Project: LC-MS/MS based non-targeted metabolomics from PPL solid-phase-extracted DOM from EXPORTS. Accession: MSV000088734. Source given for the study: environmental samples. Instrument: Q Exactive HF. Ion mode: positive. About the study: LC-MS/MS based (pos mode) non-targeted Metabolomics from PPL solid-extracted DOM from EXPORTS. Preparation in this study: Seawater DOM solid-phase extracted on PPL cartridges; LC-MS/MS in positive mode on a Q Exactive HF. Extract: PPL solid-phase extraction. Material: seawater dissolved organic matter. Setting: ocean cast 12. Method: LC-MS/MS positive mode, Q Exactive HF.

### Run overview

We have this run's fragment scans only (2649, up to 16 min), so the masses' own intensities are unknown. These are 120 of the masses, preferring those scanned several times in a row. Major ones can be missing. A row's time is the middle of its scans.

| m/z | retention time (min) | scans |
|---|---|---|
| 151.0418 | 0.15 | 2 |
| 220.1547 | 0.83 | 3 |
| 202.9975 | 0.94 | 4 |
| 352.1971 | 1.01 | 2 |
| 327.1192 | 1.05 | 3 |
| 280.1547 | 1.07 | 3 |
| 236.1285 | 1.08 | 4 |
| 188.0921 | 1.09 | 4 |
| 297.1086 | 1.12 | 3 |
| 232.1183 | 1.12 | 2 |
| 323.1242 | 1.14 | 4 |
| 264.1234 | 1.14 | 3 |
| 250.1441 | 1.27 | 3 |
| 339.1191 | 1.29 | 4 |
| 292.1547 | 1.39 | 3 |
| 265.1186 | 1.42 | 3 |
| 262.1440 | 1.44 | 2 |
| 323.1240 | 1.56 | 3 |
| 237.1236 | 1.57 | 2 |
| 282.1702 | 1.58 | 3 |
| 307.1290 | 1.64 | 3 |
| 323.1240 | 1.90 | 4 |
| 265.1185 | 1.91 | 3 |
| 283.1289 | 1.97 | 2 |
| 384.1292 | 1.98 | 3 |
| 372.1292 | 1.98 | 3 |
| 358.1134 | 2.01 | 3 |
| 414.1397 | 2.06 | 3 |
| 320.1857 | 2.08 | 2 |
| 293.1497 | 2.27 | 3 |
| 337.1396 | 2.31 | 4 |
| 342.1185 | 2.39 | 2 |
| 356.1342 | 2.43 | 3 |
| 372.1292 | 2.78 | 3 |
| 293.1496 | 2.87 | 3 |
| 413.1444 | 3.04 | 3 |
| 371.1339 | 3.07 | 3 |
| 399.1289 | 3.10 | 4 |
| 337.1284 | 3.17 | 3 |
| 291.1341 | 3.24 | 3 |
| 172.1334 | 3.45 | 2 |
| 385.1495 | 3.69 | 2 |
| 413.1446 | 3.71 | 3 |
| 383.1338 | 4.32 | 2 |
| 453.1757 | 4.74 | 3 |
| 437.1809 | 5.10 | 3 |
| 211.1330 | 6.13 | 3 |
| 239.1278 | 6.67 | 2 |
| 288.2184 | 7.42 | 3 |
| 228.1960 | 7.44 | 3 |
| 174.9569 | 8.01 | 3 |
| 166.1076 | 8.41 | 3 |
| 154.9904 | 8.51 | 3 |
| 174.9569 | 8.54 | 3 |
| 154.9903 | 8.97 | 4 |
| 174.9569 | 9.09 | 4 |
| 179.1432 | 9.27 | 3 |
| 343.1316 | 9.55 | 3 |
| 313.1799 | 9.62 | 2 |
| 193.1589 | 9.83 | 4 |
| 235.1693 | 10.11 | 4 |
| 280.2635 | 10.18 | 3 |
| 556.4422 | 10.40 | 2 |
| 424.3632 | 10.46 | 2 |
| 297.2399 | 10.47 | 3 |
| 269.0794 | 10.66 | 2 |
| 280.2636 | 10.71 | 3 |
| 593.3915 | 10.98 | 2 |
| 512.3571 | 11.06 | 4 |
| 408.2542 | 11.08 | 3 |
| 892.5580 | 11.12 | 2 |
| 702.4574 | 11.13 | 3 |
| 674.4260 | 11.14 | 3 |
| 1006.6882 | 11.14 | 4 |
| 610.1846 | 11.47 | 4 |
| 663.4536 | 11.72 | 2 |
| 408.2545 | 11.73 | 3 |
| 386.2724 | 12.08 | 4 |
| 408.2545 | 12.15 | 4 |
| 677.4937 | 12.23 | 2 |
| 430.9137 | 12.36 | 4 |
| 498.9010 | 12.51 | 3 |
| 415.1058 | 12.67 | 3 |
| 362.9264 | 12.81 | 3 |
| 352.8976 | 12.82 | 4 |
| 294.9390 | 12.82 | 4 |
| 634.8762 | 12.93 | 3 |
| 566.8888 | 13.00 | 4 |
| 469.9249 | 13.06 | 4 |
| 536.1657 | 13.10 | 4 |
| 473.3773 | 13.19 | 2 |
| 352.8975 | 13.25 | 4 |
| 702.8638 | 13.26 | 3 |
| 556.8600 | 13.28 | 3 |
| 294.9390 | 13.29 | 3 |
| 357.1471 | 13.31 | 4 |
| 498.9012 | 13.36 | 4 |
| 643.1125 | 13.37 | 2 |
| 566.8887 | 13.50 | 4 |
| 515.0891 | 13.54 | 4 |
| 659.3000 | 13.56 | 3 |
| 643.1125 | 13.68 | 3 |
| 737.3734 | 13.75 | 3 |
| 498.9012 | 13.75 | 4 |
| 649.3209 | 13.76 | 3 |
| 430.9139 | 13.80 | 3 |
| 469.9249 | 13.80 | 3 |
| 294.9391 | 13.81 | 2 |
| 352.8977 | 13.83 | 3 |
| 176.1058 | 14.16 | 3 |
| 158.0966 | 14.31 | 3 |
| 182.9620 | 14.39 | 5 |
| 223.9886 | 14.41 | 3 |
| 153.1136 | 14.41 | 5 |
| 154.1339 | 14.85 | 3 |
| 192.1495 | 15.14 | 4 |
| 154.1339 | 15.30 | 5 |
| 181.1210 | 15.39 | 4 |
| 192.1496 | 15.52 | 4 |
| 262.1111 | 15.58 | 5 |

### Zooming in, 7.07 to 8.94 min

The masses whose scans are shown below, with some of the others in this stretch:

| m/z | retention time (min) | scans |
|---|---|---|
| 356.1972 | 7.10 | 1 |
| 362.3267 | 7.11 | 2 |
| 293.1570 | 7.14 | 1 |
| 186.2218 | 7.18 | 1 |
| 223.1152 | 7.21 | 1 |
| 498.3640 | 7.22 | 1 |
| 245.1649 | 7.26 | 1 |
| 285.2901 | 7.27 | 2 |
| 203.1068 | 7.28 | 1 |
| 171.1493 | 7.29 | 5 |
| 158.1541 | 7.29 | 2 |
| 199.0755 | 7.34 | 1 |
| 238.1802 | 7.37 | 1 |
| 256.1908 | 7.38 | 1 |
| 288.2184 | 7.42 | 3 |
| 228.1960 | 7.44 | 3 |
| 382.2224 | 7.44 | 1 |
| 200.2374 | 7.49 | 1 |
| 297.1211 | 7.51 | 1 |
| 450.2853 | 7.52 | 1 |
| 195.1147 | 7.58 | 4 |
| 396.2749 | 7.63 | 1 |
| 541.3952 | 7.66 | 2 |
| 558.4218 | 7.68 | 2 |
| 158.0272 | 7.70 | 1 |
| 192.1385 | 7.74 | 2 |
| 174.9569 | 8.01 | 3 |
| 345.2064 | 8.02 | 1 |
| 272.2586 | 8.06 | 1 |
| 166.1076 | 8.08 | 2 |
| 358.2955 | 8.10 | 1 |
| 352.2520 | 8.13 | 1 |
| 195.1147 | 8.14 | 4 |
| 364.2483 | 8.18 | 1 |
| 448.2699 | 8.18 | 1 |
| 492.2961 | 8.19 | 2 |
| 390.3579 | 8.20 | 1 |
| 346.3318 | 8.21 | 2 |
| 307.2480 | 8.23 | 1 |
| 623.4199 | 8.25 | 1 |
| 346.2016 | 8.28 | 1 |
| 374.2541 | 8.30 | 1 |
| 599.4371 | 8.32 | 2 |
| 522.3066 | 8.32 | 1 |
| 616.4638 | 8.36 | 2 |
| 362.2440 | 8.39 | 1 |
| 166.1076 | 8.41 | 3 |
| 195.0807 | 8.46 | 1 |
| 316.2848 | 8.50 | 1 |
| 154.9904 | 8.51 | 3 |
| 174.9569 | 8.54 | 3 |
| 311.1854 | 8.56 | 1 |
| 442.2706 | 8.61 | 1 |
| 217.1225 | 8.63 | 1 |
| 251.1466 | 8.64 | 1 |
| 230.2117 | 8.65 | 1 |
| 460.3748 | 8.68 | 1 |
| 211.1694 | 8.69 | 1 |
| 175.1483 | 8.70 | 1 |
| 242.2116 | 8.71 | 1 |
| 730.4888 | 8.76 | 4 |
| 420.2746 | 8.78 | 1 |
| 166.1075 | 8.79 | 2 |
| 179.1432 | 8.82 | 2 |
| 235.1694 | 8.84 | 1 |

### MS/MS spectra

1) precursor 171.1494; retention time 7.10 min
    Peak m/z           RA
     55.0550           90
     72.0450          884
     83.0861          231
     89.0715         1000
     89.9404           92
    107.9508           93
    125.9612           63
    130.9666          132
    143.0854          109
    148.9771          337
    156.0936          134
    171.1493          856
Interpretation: Ion C9H19N2O+, likely [M+H]+ of C9H18N2O; structure open. Estimated probability 0.88.
Candidates for C9H18N2O [M+H]+, with the chance of each: 3-Cyclohexyl-1,1-dimethylurea, CN(C)C(=O)NC1CCCCC1: 49%; something else: 51%
Peak formulas, by exact mass: 171.1493 = precursor; 89.0715 = C3H9N2O+; 83.0861 = C6H11+; 72.0450 = C3H6NO+; 55.0550 = C4H7+

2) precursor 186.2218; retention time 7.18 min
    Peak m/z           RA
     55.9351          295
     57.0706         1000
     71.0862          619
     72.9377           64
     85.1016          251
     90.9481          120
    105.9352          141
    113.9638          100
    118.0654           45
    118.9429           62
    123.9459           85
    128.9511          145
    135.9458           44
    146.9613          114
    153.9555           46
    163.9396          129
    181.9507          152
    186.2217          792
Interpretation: The ion is C12H28N+. Estimated probability 1.00.
Peak formulas, by exact mass: 186.2217 = precursor; 85.1016 = C6H13+; 71.0862 = C5H11+; 57.0706 = C4H9+

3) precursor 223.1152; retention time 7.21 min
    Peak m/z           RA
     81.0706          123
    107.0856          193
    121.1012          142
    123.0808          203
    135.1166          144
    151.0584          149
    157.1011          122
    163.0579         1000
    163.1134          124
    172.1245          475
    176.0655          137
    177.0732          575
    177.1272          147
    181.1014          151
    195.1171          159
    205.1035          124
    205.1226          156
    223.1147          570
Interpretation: The ion is C13H19OS+. Estimated probability 0.97.
Peak formulas, by exact mass: 223.1147 = precursor; 177.1272 = C12H17O+; 177.0732 = C11H13S+; 176.0655 = C11H12S+•; 172.1245 = C13H16+•; 163.0579 = C10H11S+; 157.1011 = C12H13+; 151.0584 = C9H11S+; 135.1166 = C10H15+; 123.0808 = C8H11O+; 121.1012 = C9H13+; 107.0856 = C8H11+; 81.0706 = C6H9+

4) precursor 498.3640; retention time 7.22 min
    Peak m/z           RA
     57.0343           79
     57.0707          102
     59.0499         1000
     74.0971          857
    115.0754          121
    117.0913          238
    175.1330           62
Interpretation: Best ion formula, uncertain: C24H52NO9+. This spectrum alone may not be enough to confirm it. Estimated probability 0.75.
Peak formulas, by exact mass: 175.1330 = C9H19O3+; 117.0913 = C6H13O2+; 115.0754 = C6H11O2+; 59.0499 = C3H7O+; 57.0707 = C4H9+; 57.0343 = C3H5O+

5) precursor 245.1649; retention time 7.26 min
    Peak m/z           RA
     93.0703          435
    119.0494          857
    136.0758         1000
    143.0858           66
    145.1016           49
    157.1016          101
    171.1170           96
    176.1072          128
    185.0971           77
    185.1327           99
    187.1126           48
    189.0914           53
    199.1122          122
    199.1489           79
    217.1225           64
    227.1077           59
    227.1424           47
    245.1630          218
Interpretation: The ion is C15H21N2O+. Estimated probability 0.91.
Peak formulas, by exact mass: 245.1630 = precursor; 199.1122 = C14H15O+; 187.1126 = C13H15O+; 185.1327 = C14H17+; 185.0971 = C13H13O+; 176.1072 = C11H14NO+; 171.1170 = C13H15+; 157.1016 = C12H13+; 145.1016 = C11H13+; 143.0858 = C11H11+; 136.0758 = C8H10NO+; 119.0494 = C8H7O+; 93.0703 = C7H9+

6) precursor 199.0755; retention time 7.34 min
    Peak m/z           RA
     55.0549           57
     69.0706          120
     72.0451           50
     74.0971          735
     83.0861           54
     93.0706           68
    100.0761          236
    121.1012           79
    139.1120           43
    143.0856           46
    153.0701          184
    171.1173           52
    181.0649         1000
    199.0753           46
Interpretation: Ion C13H11O2+, likely [M+H]+ of C13H10O2; structure open. Estimated probability 0.99.
Candidates for C13H10O2 [M+H]+, with the chance of each: Xanthydrol, OC1c2ccccc2Oc2ccccc21: 5%; 4-phenylbenzoic-acid, O=C(O)c1ccc(-c2ccccc2)cc1: 4%; 2-phenylbenzoic acid, O=C(O)c1ccccc1-c1ccccc1: 3%; something else: 88%
Peak formulas, by exact mass: 199.0753 = precursor; 181.0649 = C13H9O+; 153.0701 = C12H9+; 143.0856 = C11H11+

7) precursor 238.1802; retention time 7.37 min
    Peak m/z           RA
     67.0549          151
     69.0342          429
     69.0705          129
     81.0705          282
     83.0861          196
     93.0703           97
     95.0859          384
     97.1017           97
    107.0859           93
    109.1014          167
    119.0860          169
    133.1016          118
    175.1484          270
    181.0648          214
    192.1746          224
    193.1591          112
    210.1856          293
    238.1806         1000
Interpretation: The ion is C14H24NO2+. Estimated probability 0.96.
Peak formulas, by exact mass: 238.1806 = precursor; 210.1856 = C13H24NO+; 193.1591 = C13H21O+; 192.1746 = C13H22N+; 175.1484 = C13H19+; 133.1016 = C10H13+; 119.0860 = C9H11+; 109.1014 = C8H13+; 107.0859 = C8H11+; 97.1017 = C7H13+; 95.0859 = C7H11+; 93.0703 = C7H9+; 83.0861 = C6H11+; 81.0705 = C6H9+; 69.0705 = C5H9+; 69.0342 = C4H5O+; 67.0549 = C5H7+

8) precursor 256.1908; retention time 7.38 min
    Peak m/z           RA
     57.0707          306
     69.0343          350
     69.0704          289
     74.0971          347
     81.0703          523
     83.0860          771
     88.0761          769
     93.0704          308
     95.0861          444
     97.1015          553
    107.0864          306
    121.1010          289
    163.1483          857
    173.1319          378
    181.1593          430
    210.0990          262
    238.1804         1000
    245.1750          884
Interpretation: The ion is C14H26NO3+. Estimated probability 0.98.
Peak formulas, by exact mass: 238.1804 = C14H24NO2+; 181.1593 = C12H21O+; 163.1483 = C12H19+; 121.1010 = C9H13+; 107.0864 = C8H11+; 97.1015 = C7H13+; 95.0861 = C7H11+; 93.0704 = C7H9+; 88.0761 = C4H10NO+; 83.0860 = C6H11+; 81.0703 = C6H9+; 74.0971 = C4H12N+; 69.0704 = C5H9+; 69.0343 = C4H5O+; 57.0707 = C4H9+

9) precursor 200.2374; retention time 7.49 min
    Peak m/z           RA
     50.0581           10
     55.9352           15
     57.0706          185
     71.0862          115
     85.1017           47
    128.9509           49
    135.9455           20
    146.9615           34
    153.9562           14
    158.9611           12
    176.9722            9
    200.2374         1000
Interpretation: The ion is C13H30N+. A better scan would help confirm this. Estimated probability 0.96.
Peak formulas, by exact mass: 200.2374 = precursor; 85.1017 = C6H13+; 71.0862 = C5H11+; 57.0706 = C4H9+

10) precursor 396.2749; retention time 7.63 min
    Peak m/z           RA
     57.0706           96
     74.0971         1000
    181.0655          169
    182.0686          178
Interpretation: Best ion formula, uncertain: C22H38NO5+. Estimated probability 0.71.
Peak formulas, by exact mass: 181.0655 = C13H9O+; 74.0971 = C4H12N+; 57.0706 = C4H9+

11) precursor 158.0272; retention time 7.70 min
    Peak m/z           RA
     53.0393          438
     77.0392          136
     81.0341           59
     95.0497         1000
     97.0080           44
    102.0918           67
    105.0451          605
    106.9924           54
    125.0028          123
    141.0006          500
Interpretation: Putatively Benzenesulfonamide (C6H7NO2S, [M+H]+): N=S(=O)(O)c1ccccc1.
Peak formulas, by exact mass: 141.0006 = C6H5O2S+; 95.0497 = C6H7O+; 81.0341 = C5H5O+; 77.0392 = C6H5+ phenyl; 53.0393 = C4H5+

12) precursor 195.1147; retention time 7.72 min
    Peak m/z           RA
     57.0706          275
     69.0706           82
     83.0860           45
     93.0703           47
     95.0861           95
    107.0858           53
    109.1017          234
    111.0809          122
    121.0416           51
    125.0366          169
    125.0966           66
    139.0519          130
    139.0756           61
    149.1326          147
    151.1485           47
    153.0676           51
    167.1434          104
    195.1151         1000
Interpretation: Ion C8H20O3P+, likely [M+H]+ of C8H19O3P; structure open. Estimated probability 0.92. Class: Organic phosphonic acids and derivatives. A better scan would help confirm this.
Candidates for C8H19O3P [M+H]+, with the chance of each: Octylphosphonic acid, CCCCCCCCP(=O)(O)O: 25%; something else: 75%
Peak formulas, by exact mass: 195.1151 = precursor; 153.0676 = C5H14O3P+; 139.0519 = C4H12O3P+; 125.0366 = C3H10O3P+; 109.1017 = C8H13+; 107.0858 = C8H11+; 95.0861 = C7H11+; 93.0703 = C7H9+; 83.0860 = C6H11+; 69.0706 = C5H9+; 57.0706 = C4H9+

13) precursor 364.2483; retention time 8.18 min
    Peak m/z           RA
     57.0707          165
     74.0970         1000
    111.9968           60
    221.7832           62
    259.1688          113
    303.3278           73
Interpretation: The ion is C21H34NO4+. Estimated probability 0.98.
Peak formulas, by exact mass: 74.0970 = C4H12N+; 57.0707 = C4H9+

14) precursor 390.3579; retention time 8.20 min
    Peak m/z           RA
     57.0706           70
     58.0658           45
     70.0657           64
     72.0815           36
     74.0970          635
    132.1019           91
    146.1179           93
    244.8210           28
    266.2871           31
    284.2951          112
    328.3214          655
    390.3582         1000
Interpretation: The ion is C22H48NO4+. Estimated probability 0.98.
Peak formulas, by exact mass: 390.3582 = precursor; 328.3214 = C20H42NO2+; 284.2951 = C18H38NO+; 146.1179 = C7H16NO2+; 132.1019 = C6H14NO2+; 74.0970 = C4H12N+; 72.0815 = C4H10N+; 70.0657 = C4H8N+; 58.0658 = C3H8N+; 57.0706 = C4H9+

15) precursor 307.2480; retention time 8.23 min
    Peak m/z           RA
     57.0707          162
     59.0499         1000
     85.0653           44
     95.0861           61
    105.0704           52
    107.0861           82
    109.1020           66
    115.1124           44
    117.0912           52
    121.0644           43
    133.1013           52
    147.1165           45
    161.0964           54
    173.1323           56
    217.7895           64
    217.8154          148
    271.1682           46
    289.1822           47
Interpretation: Ion C16H35O5+, likely [M+H]+ of C16H34O5; structure open. Estimated probability 0.92.
Peak formulas, by exact mass: 147.1165 = C11H15+; 133.1013 = C10H13+; 121.0644 = C8H9O+; 117.0912 = C6H13O2+; 115.1124 = C7H15O+; 109.1020 = C8H13+; 107.0861 = C8H11+; 105.0704 = C8H9+; 95.0861 = C7H11+; 85.0653 = C5H9O+; 59.0499 = C3H7O+; 57.0707 = C4H9+

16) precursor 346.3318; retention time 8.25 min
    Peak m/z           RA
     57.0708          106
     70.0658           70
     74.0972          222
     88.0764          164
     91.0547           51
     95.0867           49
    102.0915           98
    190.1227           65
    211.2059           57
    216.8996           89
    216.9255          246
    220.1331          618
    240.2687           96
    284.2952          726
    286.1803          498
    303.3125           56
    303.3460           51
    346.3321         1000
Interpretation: The ion is C20H44NO3+.

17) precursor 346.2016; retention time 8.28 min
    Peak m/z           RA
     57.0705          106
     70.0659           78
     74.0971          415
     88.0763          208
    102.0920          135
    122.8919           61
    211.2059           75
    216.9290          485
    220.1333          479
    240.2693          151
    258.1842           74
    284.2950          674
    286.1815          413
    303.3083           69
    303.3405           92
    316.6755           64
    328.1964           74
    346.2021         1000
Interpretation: The ion is C20H28NO4+. Estimated probability 0.99.
Peak formulas, by exact mass: 346.2021 = precursor; 286.1815 = C18H24NO2+; 220.1333 = C13H18NO2+; 102.0920 = C5H12NO+; 88.0763 = C4H10NO+; 74.0971 = C4H12N+; 70.0659 = C4H8N+; 57.0705 = C4H9+

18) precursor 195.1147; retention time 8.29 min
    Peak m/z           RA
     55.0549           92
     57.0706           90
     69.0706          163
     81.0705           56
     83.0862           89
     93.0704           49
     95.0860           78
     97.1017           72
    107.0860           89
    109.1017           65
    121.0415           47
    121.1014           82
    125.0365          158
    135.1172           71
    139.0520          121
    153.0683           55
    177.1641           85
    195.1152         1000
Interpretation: Ion C8H20O3P+, likely [M+H]+ of C8H19O3P; structure open. Estimated probability 0.95.
Candidates for C8H19O3P [M+H]+, with the chance of each: Octylphosphonic acid, CCCCCCCCP(=O)(O)O: 27%; something else: 73%
Peak formulas, by exact mass: 195.1152 = precursor; 153.0683 = C5H14O3P+; 139.0520 = C4H12O3P+; 125.0365 = C3H10O3P+; 109.1017 = C8H13+; 107.0860 = C8H11+; 97.1017 = C7H13+; 95.0860 = C7H11+; 93.0704 = C7H9+; 83.0862 = C6H11+; 81.0705 = C6H9+; 69.0706 = C5H9+; 57.0706 = C4H9+; 55.0549 = C4H7+

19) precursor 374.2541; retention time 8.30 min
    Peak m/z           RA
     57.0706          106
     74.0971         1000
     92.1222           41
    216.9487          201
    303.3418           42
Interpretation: The ion is C19H36NO6+. Estimated probability 0.97.
Peak formulas, by exact mass: 74.0971 = C4H12N+; 57.0706 = C4H9+

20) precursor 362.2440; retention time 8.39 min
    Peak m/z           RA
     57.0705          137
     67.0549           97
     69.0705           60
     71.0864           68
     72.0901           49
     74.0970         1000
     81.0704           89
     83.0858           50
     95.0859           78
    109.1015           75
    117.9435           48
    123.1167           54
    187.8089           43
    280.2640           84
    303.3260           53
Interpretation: Level 4: C20H31N3O3 | [M+H]+.
Peak formulas, by exact mass: 123.1167 = C9H15+; 109.1015 = C8H13+; 95.0859 = C7H11+; 83.0858 = C6H11+; 81.0704 = C6H9+; 74.0970 = C4H12N+; 71.0864 = C5H11+; 69.0705 = C5H9+; 67.0549 = C5H7+; 57.0705 = C4H9+

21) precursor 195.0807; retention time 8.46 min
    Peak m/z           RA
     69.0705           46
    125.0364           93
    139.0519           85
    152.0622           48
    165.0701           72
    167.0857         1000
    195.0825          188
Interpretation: The ion is C14H11O+. Estimated probability 1.00.
Peak formulas, by exact mass: 195.0825 = precursor; 167.0857 = C13H11+; 165.0701 = C13H9+

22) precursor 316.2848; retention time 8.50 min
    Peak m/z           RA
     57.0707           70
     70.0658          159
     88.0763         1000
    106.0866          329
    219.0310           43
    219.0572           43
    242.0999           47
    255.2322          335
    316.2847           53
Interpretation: Ion C18H38NO3+, likely [M+H]+ of C18H37NO3; structure open. Estimated probability 0.96. Class: Fatty Acyls.
Candidates for C18H37NO3 [M+H]+, with the chance of each: N,N-bis(2-hydroxyethyl)tetradecanamide, CCCCCCCCCCCCCC(=O)N(CCO)CCO: 59%; something else: 41%
Peak formulas, by exact mass: 316.2847 = precursor; 255.2322 = C16H31O2+; 106.0866 = C4H12NO2+; 88.0763 = C4H10NO+; 70.0658 = C4H8N+; 57.0707 = C4H9+

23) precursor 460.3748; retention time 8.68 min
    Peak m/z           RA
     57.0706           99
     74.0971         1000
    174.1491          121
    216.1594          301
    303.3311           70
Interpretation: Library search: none. Formula: undetermined. Low-mass fragments fit 174.1491 C9H20NO2+, 74.0971 C4H12N+.

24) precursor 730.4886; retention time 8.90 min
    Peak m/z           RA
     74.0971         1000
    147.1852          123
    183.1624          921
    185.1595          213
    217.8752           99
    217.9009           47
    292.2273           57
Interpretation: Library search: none. Tentative formulas, best first: C42H68NO9+, score 0.24. Low-mass fragments fit 74.0971 C4H12N+.

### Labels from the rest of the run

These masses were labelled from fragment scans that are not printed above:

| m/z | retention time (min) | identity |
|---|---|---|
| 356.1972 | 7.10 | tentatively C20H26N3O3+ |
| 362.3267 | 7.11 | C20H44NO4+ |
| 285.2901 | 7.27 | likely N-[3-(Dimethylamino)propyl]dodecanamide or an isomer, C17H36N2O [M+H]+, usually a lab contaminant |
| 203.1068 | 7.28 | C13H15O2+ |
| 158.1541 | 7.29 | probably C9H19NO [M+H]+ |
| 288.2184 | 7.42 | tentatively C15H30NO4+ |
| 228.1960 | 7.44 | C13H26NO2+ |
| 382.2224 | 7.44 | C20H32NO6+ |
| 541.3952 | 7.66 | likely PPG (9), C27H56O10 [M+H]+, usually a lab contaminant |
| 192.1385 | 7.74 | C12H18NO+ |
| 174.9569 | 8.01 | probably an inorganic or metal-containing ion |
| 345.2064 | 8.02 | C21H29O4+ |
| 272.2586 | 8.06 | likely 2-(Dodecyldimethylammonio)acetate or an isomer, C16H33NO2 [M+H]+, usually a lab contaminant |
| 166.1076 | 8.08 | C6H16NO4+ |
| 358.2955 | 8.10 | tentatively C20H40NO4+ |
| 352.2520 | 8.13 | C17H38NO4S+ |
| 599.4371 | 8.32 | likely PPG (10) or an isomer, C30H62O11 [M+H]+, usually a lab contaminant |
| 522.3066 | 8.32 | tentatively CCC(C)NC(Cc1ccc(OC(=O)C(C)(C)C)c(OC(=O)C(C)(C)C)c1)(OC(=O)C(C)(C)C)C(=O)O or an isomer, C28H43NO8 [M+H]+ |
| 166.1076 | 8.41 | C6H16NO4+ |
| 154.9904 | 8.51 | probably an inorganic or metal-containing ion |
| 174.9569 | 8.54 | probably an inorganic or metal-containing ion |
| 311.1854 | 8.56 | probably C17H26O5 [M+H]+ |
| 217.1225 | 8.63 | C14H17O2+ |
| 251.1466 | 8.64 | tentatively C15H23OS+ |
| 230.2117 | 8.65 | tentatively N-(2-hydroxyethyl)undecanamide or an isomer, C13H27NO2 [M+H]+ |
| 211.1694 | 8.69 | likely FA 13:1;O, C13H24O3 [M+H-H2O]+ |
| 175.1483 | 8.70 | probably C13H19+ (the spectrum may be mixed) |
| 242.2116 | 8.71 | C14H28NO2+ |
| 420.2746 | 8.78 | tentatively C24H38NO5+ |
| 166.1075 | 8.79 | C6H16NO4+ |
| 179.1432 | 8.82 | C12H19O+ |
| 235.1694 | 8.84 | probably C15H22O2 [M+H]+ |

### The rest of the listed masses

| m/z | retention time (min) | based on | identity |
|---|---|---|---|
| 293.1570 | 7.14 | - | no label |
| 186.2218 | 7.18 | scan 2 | C12H28N+ |
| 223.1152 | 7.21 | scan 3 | C13H19OS+ |
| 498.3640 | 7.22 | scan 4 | tentatively C24H52NO9+ |
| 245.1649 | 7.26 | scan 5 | C15H21N2O+ |
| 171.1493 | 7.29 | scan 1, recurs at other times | probably C9H18N2O [M+H]+ (perhaps background, or a peak's tail) |
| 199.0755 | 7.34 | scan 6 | probably C13H10O2 [M+H]+ |
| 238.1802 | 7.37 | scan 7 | C14H24NO2+ |
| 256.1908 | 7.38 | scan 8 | C14H26NO3+ |
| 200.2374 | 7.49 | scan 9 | probably C13H30N+ |
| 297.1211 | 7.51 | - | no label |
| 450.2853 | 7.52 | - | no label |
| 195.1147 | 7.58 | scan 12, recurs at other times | probably C8H19O3P [M+H]+ (perhaps background, or a peak's tail) |
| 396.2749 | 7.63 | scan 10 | tentatively C22H38NO5+ |
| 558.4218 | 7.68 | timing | probably [M+NH4]+ of the molecule that gives 541.3952 (likely PPG (9)), usually a lab contaminant |
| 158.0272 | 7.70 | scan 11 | putatively Benzenesulfonamide, C6H7NO2S [M+H]+ |
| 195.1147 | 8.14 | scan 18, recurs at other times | probably C8H19O3P [M+H]+ (perhaps background, or a peak's tail) |
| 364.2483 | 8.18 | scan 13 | C21H34NO4+ |
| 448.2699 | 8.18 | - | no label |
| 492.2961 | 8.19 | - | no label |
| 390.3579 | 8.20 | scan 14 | C22H48NO4+ |
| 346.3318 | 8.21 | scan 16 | probably C20H44NO3+ |
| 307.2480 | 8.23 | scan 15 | probably C16H34O5 [M+H]+ |
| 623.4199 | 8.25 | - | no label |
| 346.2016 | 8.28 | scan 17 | C20H28NO4+ |
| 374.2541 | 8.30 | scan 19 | C19H36NO6+ |
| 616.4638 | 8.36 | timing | probably [M+NH4]+ of the molecule that gives 599.4371 (likely PPG (10) or an isomer), usually a lab contaminant |
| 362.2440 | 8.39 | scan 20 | probably C20H31N3O3 [M+H]+ |
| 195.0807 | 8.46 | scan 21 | C14H11O+ |
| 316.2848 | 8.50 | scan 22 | probably C18H37NO3 [M+H]+ |
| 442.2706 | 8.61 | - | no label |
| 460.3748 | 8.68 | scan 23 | no label |
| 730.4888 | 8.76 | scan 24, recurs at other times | no label (perhaps background, or a peak's tail) |

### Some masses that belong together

- At 7.66 min, 2 masses probably come from one molecule, likely PPG (9) (C27H56O10), usually a lab contaminant: 541.3952 [M+H]+ and 558.4218 [M+NH4]+.
- At 8.32 min, 2 masses probably come from one molecule, likely PPG (10) or an isomer (C30H62O11), usually a lab contaminant: 599.4371 [M+H]+ and 616.4638 [M+NH4]+.